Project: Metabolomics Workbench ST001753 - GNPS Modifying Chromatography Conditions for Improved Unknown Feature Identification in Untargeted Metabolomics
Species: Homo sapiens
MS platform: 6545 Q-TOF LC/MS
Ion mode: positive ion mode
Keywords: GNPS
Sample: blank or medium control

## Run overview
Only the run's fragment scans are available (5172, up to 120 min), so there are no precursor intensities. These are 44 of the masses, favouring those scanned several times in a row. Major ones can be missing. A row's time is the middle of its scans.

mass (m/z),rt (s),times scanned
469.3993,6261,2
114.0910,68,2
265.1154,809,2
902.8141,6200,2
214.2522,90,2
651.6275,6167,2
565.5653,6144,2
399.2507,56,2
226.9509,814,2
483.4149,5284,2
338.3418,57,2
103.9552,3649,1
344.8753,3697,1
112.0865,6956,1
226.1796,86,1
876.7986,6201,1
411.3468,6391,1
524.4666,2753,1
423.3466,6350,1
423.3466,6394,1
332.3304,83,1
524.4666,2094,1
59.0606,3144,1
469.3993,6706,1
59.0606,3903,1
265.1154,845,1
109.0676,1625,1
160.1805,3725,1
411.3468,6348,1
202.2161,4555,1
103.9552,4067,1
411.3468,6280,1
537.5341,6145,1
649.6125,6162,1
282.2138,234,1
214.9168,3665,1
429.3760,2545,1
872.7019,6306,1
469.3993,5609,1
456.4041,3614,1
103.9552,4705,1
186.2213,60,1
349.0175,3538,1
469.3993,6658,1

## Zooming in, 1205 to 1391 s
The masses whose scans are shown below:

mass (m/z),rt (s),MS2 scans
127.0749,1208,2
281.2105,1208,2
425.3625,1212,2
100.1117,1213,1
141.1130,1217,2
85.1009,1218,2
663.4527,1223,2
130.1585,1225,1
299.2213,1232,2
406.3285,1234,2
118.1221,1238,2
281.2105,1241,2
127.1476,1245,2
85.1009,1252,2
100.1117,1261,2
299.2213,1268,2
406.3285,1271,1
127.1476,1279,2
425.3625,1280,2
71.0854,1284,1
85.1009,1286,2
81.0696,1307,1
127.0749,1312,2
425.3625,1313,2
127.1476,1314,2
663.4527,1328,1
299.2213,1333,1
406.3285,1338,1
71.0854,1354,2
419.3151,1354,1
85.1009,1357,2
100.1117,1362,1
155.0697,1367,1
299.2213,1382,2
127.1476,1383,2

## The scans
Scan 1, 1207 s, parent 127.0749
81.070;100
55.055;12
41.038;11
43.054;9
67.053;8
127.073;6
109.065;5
Composition C7H11O2+; not identified further.

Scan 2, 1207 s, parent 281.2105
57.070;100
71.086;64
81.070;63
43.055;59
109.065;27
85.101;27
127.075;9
Composition C17H29O3+; not identified further.

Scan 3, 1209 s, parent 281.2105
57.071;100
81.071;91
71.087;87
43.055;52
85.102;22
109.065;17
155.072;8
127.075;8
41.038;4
Assigned ions: 127.075 C7H11O2+, 109.065 C7H9O+, 81.071 C6H9+, 71.087 C5H11+, 57.071 C4H9+, 41.038 C3H5+. Composition C17H29O3+; not identified further.

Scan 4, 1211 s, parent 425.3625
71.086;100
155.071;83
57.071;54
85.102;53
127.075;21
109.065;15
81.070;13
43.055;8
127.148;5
Assigned product ions: 155.071 C8H11O3+, 71.086 C5H11+. C26H48O4, seen as [M+H]+. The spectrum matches DINCH, CC(C)CCCCCCOC(=O)C1CCCCC1C(=O)OCCCCCCC(C)C (MSI level 2).

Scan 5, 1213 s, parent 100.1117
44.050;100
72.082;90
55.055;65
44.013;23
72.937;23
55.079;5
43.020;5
Likely formula C6H13N ([M+H]+, ion C6H14N+). A better scan would help confirm this.
Ranked candidates for C6H13N [M+H]+:
Cyclohexylamine, NC1CCCCC1: 0.08
4-Methylpiperidine, CC1CCNCC1: 0.05
Hexamethyleneimine, C1CCCNCC1: 0.04
none of these: 0.83

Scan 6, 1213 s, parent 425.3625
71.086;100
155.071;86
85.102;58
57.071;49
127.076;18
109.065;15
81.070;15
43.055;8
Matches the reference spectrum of DINCH. Formula C26H48O4, ion [M+H]+, structure CC(C)CCCCCCOC(=O)C1CCCCC1C(=O)OCCCCCCC(C)C.

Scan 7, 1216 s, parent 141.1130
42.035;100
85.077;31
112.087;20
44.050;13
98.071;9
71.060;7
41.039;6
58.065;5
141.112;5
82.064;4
Peaks explained: 112.087 C5H10N3+, 85.077 C4H9N2+, 44.050 C2H6N+, 42.035 C2H4N+. Putatively Methenamine (C6H12N4, [M+H]+): C1N2CN3CN1CN(C2)C3. (Organoheterocyclic compounds / Triazinanes)

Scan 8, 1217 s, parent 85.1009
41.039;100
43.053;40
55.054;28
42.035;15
Composition C6H13+; not identified further.
Ranked candidates for C6H12 [M+H]+:
4-Methyl-1-pentene, C=CCC(C)C: 0.15
none of these: 0.85

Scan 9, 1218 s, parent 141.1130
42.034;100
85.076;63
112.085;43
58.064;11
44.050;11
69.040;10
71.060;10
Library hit: Methenamine; C6H12N4; [M+H]+; C1N2CN3CN1CN(C2)C3.

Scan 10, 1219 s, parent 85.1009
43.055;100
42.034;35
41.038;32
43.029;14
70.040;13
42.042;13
Composition C6H13+; not identified further. Another ion of the same compound would help confirm this.

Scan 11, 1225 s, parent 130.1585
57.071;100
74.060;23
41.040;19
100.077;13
Composition C8H20N+; not identified further. Class: Organonitrogen compounds.

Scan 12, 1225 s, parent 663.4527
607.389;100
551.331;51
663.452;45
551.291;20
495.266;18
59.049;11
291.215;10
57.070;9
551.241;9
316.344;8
Losses from the precursor: C4H8 to 607.389. Tentatively Tris(2,4-di-tert-butylphenyl)phosphate, CC(C)(C)c1ccc(OP(=O)(Oc2ccc(C(C)(C)C)cc2C(C)(C)C)Oc2ccc(C(C)(C)C)cc2C(C)(C)C)c(C(C)(C)C)c1 or a related isomer (C42H63O4P, [M+H]+).
Ranked candidates for C42H63O4P [M+H]+:
Tris(2,4-di-tert-butylphenyl)phosphate, CC(C)(C)c1ccc(OP(=O)(Oc2ccc(C(C)(C)C)cc2C(C)(C)C)Oc2ccc(C(C)(C)C)cc2C(C)(C)C)c(C(C)(C)C)c1: 0.43
CC(C)(C)c1cc(OP(=O)(Oc2ccc(C(C)(C)C)cc2C(C)(C)C)Oc2ccc(C(C)(C)C)cc2C(C)(C)C)cc(C(C)(C)C)c1: 0.06
tris(2,5-ditert-butylphenyl) phosphate, CC(C)(C)c1ccc(C(C)(C)C)c(OP(=O)(Oc2cc(C(C)(C)C)ccc2C(C)(C)C)Oc2cc(C(C)(C)C)ccc2C(C)(C)C)c1: 0.04
none of these: 0.47

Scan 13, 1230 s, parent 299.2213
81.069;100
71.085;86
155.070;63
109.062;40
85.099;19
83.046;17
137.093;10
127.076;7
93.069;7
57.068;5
Fragment formulas: 155.070 C8H11O3+, 81.069 C6H9+, 71.085 C5H11+. Likely formula C17H30O4 ([M+H]+, ion C17H31O4+).
Ranked candidates for C17H30O4 [M+H]+:
2-(7-methyloctoxycarbonyl)cyclohexane-1-carboxylic acid, CC(C)CCCCCCOC(=O)C1CCCCC1C(=O)O (in silico): 0.07
Mono-isononyl-cyclohexane-1,2-dicarboxylate, CCCCC(C)CCCOC(=O)C1CCCCC1C(=O)O: 0.05
none of these: 0.88

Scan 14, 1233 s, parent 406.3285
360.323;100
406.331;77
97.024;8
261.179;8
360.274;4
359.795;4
Losses from the precursor: CH2O2 to 360.323. Ranked ion formulas (unconfirmed): C20H44N3O5+ 0.23.

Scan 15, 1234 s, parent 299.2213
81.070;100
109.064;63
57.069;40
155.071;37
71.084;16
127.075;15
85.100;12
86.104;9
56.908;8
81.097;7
Likely formula C17H30O4 ([M+H]+, ion C17H31O4+).
Ranked candidates for C17H30O4 [M+H]+:
2-(7-methyloctoxycarbonyl)cyclohexane-1-carboxylic acid, CC(C)CCCCCCOC(=O)C1CCCCC1C(=O)O (in silico): 0.07
Mono-isononyl-cyclohexane-1,2-dicarboxylate, CCCCC(C)CCCOC(=O)C1CCCCC1C(=O)O: 0.05
none of these: 0.88

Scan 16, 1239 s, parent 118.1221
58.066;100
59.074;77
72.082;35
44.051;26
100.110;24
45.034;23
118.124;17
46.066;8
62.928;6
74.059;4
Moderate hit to N,N-Diethylethanolamine, CCN(CC)CCO; C6H15NO as [M+H]+. The formula is firmer than the structure.

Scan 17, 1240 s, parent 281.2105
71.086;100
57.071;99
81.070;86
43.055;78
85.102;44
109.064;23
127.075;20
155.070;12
Fragments: 109.064 C7H9O+, 85.102 C6H13+, 81.070 C6H9+, 71.086 C5H11+, 57.071 C4H9+, 43.055 C3H7+. Composition C17H29O3+; not identified further.

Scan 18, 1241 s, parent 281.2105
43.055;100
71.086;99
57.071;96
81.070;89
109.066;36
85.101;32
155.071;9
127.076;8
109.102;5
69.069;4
Assigned product ions: 81.070 C6H9+, 71.086 C5H11+, 57.071 C4H9+, 43.055 C3H7+. Composition C17H29O3+; not identified further.

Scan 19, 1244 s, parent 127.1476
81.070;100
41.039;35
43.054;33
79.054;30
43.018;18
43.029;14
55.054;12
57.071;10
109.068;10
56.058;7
Composition C9H19+; not identified further. Much of the strong signal is not assigned to this ion.

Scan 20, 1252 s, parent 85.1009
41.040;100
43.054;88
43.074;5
Losses from the precursor: C3H6 to 43.054. Composition C6H13+; not identified further.

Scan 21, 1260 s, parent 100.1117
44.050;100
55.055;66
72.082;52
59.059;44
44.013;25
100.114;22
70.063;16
Losses from the precursor: C2H4 to 72.082, C2H7N to 55.055, C4H8 to 44.050. Likely formula C6H13N ([M+H]+, ion C6H14N+).

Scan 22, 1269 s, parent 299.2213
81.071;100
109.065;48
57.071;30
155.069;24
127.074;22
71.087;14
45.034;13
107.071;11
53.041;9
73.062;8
Best ion formula, uncertain: C17H31O4+. Another ion of the same compound would help confirm this.

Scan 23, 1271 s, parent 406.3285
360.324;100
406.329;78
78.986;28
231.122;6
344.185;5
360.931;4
Losses from the precursor: CH2O2 to 360.324. Ranked ion formulas (unconfirmed): C25H44NO3+ 0.53. If right, neutral C25H43NO3, [M+H]+.

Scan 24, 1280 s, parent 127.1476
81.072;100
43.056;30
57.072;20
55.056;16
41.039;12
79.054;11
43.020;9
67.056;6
Best ion formula, uncertain: C9H19+. The call may need more than this one scan. Much of the strong signal is not assigned to this ion.

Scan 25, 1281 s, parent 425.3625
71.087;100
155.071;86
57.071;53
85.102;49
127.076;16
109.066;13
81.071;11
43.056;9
Best ion formula, uncertain: C26H49O4+. The call may need more than this one scan.

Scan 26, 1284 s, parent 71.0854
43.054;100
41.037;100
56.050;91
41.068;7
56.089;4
Losses from the precursor: C2H4 to 43.054. Composition C5H11+; not identified further. May be an in-source fragment. Much of the strong signal is not assigned to this ion.

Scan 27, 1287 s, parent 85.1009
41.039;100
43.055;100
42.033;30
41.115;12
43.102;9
Losses from the precursor: C3H6 to 43.055. Composition C6H13+; not identified further.

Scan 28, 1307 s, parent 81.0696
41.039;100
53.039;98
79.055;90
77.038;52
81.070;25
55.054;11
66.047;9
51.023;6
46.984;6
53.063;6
Losses from the precursor: C2H4 to 53.039. Best ion formula, uncertain: C6H9+.

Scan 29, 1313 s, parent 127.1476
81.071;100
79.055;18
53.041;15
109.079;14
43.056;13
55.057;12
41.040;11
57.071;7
Best ion formula, uncertain: C9H19+. The call may need more than this one scan. Much of the strong signal is not assigned to this ion.

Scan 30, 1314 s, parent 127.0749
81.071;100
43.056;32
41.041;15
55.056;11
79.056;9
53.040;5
Best ion formula, uncertain: C7H11O2+. The call may need more than this one scan.

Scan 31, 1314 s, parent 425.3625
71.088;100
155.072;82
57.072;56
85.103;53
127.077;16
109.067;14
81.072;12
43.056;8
Best ion formula, uncertain: C26H49O4+. The call may need more than this one scan. Much of the strong signal is not assigned to this ion.

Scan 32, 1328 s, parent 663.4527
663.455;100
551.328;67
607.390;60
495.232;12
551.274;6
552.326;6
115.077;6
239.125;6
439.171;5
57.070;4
Losses from the precursor: C4H8 to 607.390. Peaks explained: 607.390 C38H56O4P+, 551.328 C34H48O4P+, 57.070 C4H9+. Likely formula C42H63O4P ([M+H]+, ion C42H64O4P+).
Ranked candidates for C42H63O4P [M+H]+:
Tris(2,4-di-tert-butylphenyl)phosphate, CC(C)(C)c1ccc(OP(=O)(Oc2ccc(C(C)(C)C)cc2C(C)(C)C)Oc2ccc(C(C)(C)C)cc2C(C)(C)C)c(C(C)(C)C)c1: 0.43
none of these: 0.57

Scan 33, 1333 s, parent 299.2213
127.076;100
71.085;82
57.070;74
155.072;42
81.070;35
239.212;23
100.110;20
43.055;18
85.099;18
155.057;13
Best ion formula, uncertain: C17H31O4+. The call may need more than this one scan.

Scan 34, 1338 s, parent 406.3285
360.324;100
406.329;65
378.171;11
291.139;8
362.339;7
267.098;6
Losses from the precursor: CH2O2 to 360.324. Ranked ion formulas (unconfirmed): C25H44NO3+ 0.55. If right, neutral C25H43NO3, [M+H]+.

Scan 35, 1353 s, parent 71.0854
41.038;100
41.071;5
Composition C5H11+; not identified further. A better scan would help confirm this.

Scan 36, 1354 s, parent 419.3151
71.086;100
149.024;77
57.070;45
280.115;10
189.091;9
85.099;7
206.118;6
Low-mass fragments fit 71.086 C5H11+, 57.070 C4H9+. Ranked ion formulas (unconfirmed): C26H43O4+ 0.67. If right, neutral C26H42O4, [M+H]+. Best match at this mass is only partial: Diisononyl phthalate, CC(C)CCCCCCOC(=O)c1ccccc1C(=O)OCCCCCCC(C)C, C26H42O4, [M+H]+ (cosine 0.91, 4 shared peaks).

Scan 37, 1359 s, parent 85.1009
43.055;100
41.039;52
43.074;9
Composition C6H13+; not identified further. Another ion of the same compound would help confirm this.

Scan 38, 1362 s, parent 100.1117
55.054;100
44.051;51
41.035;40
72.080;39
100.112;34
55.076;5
Losses from the precursor: C2H4 to 72.080, C2H7N to 55.054. Best ion formula, uncertain: C6H14N+. The call may need more than this one scan.

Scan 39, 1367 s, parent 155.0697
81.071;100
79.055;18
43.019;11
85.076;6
Composition C8H11O3+; not identified further.

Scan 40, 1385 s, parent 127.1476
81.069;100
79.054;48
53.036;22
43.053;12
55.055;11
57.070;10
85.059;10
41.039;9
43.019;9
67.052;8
Best ion formula, uncertain: C9H19+. The call may need more than this one scan. Much of the strong signal is not assigned to this ion.

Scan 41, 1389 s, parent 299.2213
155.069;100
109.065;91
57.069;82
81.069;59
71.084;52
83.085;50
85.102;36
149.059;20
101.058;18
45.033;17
Fragment formulas: 109.065 C7H9O+, 57.069 C4H9+. Likely formula C17H30O4 ([M+H]+, ion C17H31O4+).
Ranked candidates for C17H30O4 [M+H]+:
2-(7-methyloctoxycarbonyl)cyclohexane-1-carboxylic acid, CC(C)CCCCCCOC(=O)C1CCCCC1C(=O)O (in silico): 0.07
Mono-isononyl-cyclohexane-1,2-dicarboxylate, CCCCC(C)CCCOC(=O)C1CCCCC1C(=O)O: 0.05
none of these: 0.88

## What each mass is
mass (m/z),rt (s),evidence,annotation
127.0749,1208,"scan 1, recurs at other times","C7H11O2+ (perhaps background, or a peak's tail)"
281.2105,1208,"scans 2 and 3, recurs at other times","C17H29O3+ (perhaps background, or a peak's tail)"
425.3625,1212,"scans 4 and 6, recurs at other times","putatively DINCH, C26H48O4 [M+H]+, usually a lab contaminant (perhaps background, or a peak's tail)"
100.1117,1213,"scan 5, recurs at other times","probably C6H13N [M+H]+ (perhaps background, or a peak's tail)"
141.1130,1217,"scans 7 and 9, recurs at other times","putatively Methenamine, C6H12N4 [M+H]+, usually a lab contaminant (perhaps background, or a peak's tail)"
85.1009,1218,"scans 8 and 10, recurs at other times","C6H13+ (perhaps background, or a peak's tail)"
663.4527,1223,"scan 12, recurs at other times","tentatively Tris(2,4-di-tert-butylphenyl)phosphate or an isomer, C42H63O4P [M+H]+, usually a lab contaminant (perhaps background, or a peak's tail)"
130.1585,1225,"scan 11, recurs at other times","C8H20N+ (perhaps background, or a peak's tail)"
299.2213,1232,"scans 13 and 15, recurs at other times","probably C17H30O4 [M+H]+ (perhaps background, or a peak's tail)"
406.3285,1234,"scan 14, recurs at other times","unknown (perhaps background, or a peak's tail)"
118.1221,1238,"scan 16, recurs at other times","tentatively N,N-Diethylethanolamine or an isomer, C6H15NO [M+H]+, usually a lab contaminant (perhaps background, or a peak's tail)"
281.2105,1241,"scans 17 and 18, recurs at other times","C17H29O3+ (perhaps background, or a peak's tail)"
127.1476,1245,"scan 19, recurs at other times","probably C9H19+ (the spectrum may be mixed) (perhaps background, or a peak's tail)"
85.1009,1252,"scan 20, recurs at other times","C6H13+ (perhaps background, or a peak's tail)"
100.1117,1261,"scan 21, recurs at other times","probably C6H13N [M+H]+ (perhaps background, or a peak's tail)"
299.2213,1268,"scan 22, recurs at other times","tentatively C17H31O4+ (perhaps background, or a peak's tail)"
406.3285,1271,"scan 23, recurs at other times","unknown (perhaps background, or a peak's tail)"
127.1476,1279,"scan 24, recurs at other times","tentatively C9H19+ (the spectrum may be mixed) (perhaps background, or a peak's tail)"
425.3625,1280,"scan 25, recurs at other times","tentatively C26H49O4+ (perhaps background, or a peak's tail)"
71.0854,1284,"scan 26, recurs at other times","probably C5H11+ (the spectrum may be mixed) (perhaps background, or a peak's tail)"
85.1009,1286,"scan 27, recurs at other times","C6H13+ (perhaps background, or a peak's tail)"
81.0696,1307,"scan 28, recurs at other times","tentatively C6H9+ (perhaps background, or a peak's tail)"
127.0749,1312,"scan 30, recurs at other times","tentatively C7H11O2+ (perhaps background, or a peak's tail)"
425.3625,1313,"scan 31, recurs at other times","tentatively C26H49O4+ (the spectrum may be mixed) (perhaps background, or a peak's tail)"
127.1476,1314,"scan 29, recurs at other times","tentatively C9H19+ (the spectrum may be mixed) (perhaps background, or a peak's tail)"
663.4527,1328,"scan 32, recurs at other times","probably C42H63O4P [M+H]+ (perhaps background, or a peak's tail)"
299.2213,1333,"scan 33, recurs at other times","tentatively C17H31O4+ (perhaps background, or a peak's tail)"
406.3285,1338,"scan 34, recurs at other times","unknown (perhaps background, or a peak's tail)"
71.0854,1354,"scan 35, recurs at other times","probably C5H11+ (perhaps background, or a peak's tail)"
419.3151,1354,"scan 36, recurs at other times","unknown (perhaps background, or a peak's tail)"
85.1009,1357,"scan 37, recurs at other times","probably C6H13+ (perhaps background, or a peak's tail)"
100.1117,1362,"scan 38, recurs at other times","tentatively C6H14N+ (perhaps background, or a peak's tail)"
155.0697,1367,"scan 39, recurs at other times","C8H11O3+ (perhaps background, or a peak's tail)"
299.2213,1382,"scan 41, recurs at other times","probably C17H30O4 [M+H]+ (perhaps background, or a peak's tail)"
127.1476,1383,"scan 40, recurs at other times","tentatively C9H19+ (the spectrum may be mixed) (perhaps background, or a peak's tail)"